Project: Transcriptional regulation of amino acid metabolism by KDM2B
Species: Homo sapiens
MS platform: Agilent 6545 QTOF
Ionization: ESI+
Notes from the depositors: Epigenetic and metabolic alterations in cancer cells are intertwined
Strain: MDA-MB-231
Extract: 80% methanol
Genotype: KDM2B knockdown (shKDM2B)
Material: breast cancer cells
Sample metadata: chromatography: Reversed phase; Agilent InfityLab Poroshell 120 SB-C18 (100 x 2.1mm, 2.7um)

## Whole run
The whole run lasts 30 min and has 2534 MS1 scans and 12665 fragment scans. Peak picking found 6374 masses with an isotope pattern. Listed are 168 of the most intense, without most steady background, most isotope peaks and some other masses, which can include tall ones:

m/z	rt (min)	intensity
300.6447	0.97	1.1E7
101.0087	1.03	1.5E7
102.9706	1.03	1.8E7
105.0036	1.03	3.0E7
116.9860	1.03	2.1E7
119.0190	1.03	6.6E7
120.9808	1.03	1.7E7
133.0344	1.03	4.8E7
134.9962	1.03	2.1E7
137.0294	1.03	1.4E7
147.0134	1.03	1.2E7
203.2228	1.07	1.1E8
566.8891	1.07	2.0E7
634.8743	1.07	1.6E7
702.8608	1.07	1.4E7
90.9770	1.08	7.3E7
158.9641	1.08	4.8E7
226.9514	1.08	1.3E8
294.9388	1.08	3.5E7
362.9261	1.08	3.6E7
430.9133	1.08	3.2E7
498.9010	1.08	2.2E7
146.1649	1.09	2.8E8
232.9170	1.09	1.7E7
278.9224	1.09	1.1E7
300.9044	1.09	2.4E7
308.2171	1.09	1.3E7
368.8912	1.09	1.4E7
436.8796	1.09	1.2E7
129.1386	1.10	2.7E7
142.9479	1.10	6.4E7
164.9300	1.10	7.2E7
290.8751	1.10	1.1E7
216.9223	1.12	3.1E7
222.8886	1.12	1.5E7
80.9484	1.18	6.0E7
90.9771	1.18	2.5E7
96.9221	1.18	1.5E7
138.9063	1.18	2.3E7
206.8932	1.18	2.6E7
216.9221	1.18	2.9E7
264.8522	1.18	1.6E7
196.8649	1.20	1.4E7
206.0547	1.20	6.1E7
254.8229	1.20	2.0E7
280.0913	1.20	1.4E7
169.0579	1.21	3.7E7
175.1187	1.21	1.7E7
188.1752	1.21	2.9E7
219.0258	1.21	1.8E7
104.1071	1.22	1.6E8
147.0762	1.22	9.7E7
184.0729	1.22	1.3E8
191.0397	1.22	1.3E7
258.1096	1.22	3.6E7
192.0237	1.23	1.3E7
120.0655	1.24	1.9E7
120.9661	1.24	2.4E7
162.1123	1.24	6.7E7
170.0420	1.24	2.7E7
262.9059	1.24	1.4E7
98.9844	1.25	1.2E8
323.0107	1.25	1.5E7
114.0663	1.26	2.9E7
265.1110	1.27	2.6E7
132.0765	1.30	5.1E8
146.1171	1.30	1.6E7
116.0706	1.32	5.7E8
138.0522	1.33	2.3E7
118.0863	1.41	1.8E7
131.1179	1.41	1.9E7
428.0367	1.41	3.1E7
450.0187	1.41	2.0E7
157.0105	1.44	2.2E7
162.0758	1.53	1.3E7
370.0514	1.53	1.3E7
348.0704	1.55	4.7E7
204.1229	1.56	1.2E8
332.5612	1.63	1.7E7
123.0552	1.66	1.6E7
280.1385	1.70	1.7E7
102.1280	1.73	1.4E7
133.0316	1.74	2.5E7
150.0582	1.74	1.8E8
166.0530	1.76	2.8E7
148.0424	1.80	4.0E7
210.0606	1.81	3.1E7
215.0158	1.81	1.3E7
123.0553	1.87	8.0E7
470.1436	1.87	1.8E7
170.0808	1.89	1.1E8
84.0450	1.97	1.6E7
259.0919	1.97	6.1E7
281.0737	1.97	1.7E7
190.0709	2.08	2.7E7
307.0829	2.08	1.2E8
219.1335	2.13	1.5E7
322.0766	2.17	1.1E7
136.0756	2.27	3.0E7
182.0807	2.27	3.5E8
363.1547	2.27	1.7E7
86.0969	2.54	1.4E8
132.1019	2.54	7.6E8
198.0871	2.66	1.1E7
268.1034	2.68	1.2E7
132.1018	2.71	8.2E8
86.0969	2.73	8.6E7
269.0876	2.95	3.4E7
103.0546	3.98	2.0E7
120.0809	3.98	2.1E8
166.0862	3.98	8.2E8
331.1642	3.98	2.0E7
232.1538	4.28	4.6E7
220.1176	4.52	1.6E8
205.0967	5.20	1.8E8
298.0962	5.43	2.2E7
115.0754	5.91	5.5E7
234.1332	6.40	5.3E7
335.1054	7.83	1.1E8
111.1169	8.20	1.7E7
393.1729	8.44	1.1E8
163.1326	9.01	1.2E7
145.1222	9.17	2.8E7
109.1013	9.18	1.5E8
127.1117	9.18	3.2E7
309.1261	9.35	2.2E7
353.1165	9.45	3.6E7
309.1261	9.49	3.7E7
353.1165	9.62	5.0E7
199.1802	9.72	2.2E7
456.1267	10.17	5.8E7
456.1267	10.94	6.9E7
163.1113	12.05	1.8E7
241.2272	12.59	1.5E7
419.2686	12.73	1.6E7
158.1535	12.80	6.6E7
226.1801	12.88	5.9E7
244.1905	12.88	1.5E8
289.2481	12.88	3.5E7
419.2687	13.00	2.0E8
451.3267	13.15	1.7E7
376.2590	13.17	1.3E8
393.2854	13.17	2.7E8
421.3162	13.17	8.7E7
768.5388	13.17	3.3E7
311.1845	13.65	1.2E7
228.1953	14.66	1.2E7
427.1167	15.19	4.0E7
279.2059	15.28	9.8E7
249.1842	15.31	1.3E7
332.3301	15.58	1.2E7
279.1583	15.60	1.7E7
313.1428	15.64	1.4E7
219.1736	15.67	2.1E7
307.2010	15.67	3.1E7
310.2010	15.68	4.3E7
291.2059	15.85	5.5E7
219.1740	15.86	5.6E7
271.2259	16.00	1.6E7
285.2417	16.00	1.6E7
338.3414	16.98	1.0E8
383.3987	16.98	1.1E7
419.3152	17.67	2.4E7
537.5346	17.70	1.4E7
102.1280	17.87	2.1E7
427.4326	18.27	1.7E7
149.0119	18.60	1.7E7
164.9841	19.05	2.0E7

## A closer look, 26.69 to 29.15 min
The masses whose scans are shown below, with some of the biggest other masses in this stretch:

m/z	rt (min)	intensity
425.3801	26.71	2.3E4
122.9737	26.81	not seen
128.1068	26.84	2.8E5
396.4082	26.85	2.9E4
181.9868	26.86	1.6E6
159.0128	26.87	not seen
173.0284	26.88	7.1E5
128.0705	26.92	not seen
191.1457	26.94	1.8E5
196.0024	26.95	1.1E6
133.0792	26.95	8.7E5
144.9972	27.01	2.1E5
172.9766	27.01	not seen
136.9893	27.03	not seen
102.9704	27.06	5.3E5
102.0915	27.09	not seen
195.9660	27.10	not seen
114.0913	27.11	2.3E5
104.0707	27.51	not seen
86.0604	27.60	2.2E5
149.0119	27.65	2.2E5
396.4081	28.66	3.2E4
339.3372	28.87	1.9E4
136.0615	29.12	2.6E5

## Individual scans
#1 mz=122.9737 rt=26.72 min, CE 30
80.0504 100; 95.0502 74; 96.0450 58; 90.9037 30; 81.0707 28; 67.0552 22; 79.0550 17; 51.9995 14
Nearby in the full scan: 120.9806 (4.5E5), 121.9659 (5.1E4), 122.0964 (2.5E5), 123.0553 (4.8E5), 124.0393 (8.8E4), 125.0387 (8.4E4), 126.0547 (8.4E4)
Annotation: No formula scored well. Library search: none.

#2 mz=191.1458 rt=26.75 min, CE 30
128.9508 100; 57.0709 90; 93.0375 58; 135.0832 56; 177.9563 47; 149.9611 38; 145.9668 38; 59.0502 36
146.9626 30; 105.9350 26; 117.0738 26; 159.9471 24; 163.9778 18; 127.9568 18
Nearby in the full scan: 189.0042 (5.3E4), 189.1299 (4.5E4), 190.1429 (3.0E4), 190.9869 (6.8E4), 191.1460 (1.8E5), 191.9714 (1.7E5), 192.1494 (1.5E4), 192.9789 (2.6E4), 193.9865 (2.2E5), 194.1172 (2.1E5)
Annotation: Losses from the precursor: C4H8 to 135.0832. No formula scored well. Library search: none.

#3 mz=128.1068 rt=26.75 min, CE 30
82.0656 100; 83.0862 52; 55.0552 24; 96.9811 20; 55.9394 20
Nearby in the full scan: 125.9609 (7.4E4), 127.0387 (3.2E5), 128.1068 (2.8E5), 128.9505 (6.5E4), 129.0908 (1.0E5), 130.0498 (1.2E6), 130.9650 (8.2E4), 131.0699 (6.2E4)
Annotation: C7H14NO+; most likely C7H13NO as [M+H]+. No structure assigned. Confidence 0.78.
Candidates for C7H13NO [M+H]+, with the chance of each: N-Cyclohexylformamide, O=CNC1CCCCC1: 0.36 | Cyclohexanecarboxamide, NC(=O)C1CCCCC1: 0.09 | 3-hydroxy-2,3-dimethylpentanenitrile, CCC(C)(O)C(C)C#N: 0.03 | other: 0.52
Annotated peaks: m/z 55.0552 C4H7+ (C3H7NO lost) | m/z 82.0656 C5H8N+ (C2H6O lost) | m/z 83.0862 C6H11+ (CH3NO lost)

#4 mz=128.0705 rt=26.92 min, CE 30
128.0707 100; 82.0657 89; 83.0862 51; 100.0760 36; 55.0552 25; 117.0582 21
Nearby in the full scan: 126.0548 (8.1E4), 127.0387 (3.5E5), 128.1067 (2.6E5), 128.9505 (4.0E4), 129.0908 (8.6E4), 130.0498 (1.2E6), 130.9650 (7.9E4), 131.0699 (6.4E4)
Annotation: C6H10NO2+; most likely C6H9NO2 as [M+H]+. No structure assigned. Confidence 0.84.
Annotated peaks: m/z 55.0552 C4H7+ (C2H3NO2 lost) | m/z 82.0657 C5H8N+ (CH2O2 lost) | m/z 100.0760 C5H10NO+ (CO lost) | m/z 128.0707 C6H10NO2+ precursor

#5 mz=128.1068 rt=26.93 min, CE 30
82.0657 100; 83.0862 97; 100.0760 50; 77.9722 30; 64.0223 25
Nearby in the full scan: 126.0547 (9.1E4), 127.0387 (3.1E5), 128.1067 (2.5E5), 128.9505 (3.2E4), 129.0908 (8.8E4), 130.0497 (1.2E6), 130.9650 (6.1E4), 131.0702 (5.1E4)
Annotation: C7H14NO+; most likely C7H13NO as [M+H]+. No structure assigned. Confidence 0.82.
Annotated peaks: m/z 82.0657 C5H8N+ (C2H6O lost) | m/z 83.0862 C6H11+ (CH3NO lost) | m/z 100.0760 C5H10NO+ (C2H4 lost)

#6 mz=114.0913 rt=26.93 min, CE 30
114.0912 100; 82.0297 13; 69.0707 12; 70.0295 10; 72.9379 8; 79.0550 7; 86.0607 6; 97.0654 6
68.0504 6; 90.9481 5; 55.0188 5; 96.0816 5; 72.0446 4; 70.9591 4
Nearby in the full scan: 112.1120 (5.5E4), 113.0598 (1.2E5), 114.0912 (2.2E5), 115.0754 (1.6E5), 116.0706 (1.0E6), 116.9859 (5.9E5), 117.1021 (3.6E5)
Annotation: Ion formula C6H12NO+; adduct and structure open. Confidence 1.00.
Annotated peaks: m/z 55.0188 C3H3O+ (C3H9N lost) | m/z 68.0504 C4H6N+ (C2H6O lost) | m/z 69.0707 C5H9+ (CH3NO lost) | m/z 70.0295 C3H4NO+ (C3H8 lost) | m/z 72.0446 C3H6NO+ (C3H6 lost) | m/z 79.0550 C6H7+ (H2O + NH3 lost) | m/z 86.0607 C4H8NO+ (C2H4 lost) | m/z 96.0816 C6H10N+ (H2O lost) | m/z 97.0654 C6H9O+ (NH3 lost) | m/z 114.0912 C6H12NO+ precursor

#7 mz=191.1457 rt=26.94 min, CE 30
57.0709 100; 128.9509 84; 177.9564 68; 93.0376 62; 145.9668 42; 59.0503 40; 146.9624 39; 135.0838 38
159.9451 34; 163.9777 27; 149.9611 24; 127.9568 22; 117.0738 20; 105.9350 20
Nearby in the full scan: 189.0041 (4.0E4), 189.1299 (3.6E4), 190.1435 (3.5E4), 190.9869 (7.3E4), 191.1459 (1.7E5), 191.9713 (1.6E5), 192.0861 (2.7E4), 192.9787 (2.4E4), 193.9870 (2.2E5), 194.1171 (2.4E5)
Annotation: Losses from the precursor: C4H8 to 135.0838. No formula scored well. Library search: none.

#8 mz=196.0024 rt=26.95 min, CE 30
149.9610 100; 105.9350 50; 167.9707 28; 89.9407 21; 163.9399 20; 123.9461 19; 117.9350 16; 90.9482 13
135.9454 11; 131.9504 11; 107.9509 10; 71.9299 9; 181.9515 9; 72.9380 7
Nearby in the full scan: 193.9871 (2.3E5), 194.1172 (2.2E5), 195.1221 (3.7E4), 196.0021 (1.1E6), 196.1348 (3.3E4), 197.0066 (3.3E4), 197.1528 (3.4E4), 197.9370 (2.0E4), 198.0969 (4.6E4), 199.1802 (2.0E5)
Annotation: Reads as inorganic or metal-containing ion. Confidence 0.80.

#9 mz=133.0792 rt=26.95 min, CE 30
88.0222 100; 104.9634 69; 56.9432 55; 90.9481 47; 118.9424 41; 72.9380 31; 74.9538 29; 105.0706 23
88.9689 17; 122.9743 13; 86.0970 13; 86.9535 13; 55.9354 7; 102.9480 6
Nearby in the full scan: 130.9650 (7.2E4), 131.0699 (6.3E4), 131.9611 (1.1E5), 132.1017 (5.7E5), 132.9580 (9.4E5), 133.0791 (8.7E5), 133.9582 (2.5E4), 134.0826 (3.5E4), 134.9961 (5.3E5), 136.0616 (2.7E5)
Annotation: Best ion formula, uncertain: C5H13N2S+. Much of the strong signal is not assigned to this ion. The spectrum may be mixed.

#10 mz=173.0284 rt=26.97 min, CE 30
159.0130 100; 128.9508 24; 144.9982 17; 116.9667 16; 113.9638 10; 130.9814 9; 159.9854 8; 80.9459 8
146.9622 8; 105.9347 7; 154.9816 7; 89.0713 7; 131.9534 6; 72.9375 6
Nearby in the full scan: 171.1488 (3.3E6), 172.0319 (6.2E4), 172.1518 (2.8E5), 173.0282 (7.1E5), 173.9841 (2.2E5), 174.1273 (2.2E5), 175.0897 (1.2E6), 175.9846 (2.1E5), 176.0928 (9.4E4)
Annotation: Reads as inorganic or metal-containing ion. Confidence 0.80.

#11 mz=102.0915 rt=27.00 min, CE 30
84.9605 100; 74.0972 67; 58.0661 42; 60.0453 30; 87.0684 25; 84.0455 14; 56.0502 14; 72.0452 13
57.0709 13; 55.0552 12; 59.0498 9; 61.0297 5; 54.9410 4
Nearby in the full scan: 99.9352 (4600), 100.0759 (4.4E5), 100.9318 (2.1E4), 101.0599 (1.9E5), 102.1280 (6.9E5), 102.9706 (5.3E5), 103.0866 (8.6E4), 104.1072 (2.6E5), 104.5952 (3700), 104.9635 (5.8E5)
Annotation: Best ion formula, uncertain: C5H12NO+. Confidence 0.84.
Annotated peaks: m/z 55.0552 C4H7+ (CH5NO lost) | m/z 56.0502 C3H6N+ (C2H6O lost) | m/z 57.0709 C4H9+ (CH3NO lost) | m/z 58.0661 C3H8N+ (C2H4O lost) | m/z 59.0498 C3H7O+ (C2H5N lost) | m/z 60.0453 C2H6NO+ (C3H6 lost) | m/z 72.0452 C3H6NO+ (C2H6 lost) | m/z 74.0972 C4H12N+ (CO lost)

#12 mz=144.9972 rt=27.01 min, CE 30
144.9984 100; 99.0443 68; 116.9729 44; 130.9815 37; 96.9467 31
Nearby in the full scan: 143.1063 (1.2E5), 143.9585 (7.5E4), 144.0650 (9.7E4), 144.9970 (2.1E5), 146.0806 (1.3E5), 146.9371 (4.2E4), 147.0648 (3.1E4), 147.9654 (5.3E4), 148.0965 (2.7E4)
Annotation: Reads as inorganic or metal-containing ion. Confidence 0.80.

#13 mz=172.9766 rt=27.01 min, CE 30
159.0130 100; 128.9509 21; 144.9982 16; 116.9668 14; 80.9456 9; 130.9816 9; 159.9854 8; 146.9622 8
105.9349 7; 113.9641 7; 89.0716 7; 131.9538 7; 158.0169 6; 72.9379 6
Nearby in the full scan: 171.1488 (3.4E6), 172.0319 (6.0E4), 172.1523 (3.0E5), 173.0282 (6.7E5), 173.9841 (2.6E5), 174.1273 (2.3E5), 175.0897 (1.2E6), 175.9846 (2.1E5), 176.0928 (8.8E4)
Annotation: Reads as inorganic or metal-containing ion. Confidence 0.80.

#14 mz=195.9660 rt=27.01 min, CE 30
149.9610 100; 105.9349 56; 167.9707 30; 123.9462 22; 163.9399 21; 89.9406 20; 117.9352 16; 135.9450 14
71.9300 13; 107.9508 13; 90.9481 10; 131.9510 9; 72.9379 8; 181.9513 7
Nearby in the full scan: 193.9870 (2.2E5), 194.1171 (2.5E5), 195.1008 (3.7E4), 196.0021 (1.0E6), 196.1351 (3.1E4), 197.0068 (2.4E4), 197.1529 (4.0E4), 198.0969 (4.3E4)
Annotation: Reads as inorganic or metal-containing ion. Confidence 0.80.

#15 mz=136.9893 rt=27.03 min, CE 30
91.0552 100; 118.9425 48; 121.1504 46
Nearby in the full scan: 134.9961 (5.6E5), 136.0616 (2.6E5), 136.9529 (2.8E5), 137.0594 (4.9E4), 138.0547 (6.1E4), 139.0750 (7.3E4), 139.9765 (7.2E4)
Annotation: Reads as inorganic or metal-containing ion. A better scan would help confirm this. Confidence 0.78.

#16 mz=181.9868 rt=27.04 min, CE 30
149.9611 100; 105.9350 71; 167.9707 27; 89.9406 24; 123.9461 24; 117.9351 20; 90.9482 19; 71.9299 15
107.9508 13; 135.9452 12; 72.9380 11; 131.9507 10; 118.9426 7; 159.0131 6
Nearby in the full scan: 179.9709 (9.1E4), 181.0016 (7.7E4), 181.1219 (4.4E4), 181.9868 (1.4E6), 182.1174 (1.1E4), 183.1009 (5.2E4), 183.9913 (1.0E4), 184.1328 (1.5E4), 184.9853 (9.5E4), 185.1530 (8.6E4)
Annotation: Reads as inorganic or metal-containing ion. Confidence 0.80.

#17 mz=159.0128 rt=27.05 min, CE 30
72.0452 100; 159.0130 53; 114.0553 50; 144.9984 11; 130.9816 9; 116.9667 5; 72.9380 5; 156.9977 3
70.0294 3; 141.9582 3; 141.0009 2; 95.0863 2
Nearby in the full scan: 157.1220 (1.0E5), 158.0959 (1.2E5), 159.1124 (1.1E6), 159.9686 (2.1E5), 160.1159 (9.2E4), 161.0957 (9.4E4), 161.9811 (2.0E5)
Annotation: Reads as inorganic or metal-containing ion. A better scan would help confirm this. Confidence 0.78.

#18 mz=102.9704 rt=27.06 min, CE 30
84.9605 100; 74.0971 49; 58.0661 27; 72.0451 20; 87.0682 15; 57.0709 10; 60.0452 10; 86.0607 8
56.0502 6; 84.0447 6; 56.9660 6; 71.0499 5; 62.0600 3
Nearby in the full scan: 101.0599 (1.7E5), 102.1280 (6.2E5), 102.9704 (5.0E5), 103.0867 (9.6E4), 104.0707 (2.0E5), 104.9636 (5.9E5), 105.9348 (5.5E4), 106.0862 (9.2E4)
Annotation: Losses from the precursor: H2O to 84.9605. No formula scored well. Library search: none.

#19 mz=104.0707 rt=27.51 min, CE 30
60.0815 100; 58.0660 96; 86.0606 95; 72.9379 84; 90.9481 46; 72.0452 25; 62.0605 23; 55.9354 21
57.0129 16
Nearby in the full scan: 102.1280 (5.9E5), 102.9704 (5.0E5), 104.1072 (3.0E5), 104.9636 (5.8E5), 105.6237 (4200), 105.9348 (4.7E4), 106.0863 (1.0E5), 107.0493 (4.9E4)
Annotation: C4H10NO2+; most likely C4H9NO2 as [M+H]+. No structure assigned. Confidence 0.74.
Annotated peaks: m/z 58.0660 C3H8N+ (CH2O2 lost) | m/z 60.0815 C3H10N+ (CO2 lost) | m/z 62.0605 C2H8NO+ (C2H2O lost) | m/z 72.0452 C3H6NO+ (CH4O lost) | m/z 86.0606 C4H8NO+ (H2O lost)

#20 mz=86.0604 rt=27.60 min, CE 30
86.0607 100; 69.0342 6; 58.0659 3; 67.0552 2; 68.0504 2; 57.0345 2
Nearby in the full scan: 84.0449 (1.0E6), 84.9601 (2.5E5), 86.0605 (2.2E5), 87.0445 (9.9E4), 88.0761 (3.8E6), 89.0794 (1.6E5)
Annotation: C4H8NO+; most likely C4H7NO as [M+H]+. No structure assigned. Confidence 0.75.
Candidates for C4H7NO [M+H]+, with the chance of each: Methacrylamide, C=C(C)C(N)=O: 0.14 | 2-methylazetidin-3-one, CC1NCC1=O: 0.04 | crotonoamide, CC=CC(N)=O: 0.04 | 2-(aminomethyl)prop-2-enal, C=C(C=O)CN: 0.04 | 2-aminocyclopropane-1-carbaldehyde, NC1CC1C=O: 0.04 | other: 0.70
Annotated peaks: m/z 57.0345 C3H5O+ (CH3N lost) | m/z 58.0659 C3H8N+ (CO lost) | m/z 68.0504 C4H6N+ (H2O lost) | m/z 69.0342 C4H5O+ (NH3 lost) | m/z 86.0607 C4H8NO+ precursor

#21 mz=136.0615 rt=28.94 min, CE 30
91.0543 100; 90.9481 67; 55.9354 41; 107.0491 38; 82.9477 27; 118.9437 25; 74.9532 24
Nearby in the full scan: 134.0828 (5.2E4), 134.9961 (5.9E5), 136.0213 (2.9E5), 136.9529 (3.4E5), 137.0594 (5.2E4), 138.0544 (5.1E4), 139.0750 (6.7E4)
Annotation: Best ion formula, uncertain: C5H6N5+. Possibly formed in the source.

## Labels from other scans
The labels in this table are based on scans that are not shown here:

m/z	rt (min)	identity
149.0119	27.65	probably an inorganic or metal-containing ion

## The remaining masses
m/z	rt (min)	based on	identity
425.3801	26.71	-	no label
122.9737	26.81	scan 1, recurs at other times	no label (perhaps background, or a peak's tail)
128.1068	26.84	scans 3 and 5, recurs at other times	probably C7H13NO [M+H]+ (perhaps background, or a peak's tail)
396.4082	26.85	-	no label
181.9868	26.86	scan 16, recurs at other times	probably an inorganic or metal-containing ion (perhaps background, or a peak's tail)
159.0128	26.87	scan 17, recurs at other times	probably an inorganic or metal-containing ion (not in the survey scan, so doubtful) (perhaps background, or a peak's tail)
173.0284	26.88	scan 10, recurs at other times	probably an inorganic or metal-containing ion (perhaps background, or a peak's tail)
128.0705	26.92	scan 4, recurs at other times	probably C6H9NO2 [M+H]+ (not in the survey scan, so doubtful) (perhaps background, or a peak's tail)
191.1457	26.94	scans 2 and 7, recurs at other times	no label (perhaps background, or a peak's tail)
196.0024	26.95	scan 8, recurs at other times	probably an inorganic or metal-containing ion (perhaps background, or a peak's tail)
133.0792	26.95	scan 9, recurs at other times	tentatively C5H13N2S+ (the spectrum may be mixed) (perhaps background, or a peak's tail)
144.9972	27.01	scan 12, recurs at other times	probably an inorganic or metal-containing ion (perhaps background, or a peak's tail)
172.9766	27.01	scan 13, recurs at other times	probably an inorganic or metal-containing ion (not in the survey scan, so doubtful) (perhaps background, or a peak's tail)
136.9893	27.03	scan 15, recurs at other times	probably an inorganic or metal-containing ion (not in the survey scan, so doubtful) (perhaps background, or a peak's tail)
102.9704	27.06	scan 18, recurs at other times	no label (perhaps background, or a peak's tail)
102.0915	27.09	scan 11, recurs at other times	tentatively C5H12NO+ (not in the survey scan, so doubtful) (perhaps background, or a peak's tail)
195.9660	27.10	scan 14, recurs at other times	probably an inorganic or metal-containing ion (not in the survey scan, so doubtful) (perhaps background, or a peak's tail)
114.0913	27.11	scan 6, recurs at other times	C6H12NO+ (perhaps background, or a peak's tail)
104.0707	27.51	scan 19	probably C4H9NO2 [M+H]+ (not in the survey scan, so doubtful)
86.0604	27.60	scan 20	probably C4H7NO [M+H]+
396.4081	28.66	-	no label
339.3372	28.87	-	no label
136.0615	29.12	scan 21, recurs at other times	tentatively C5H6N5+ (perhaps background, or a peak's tail)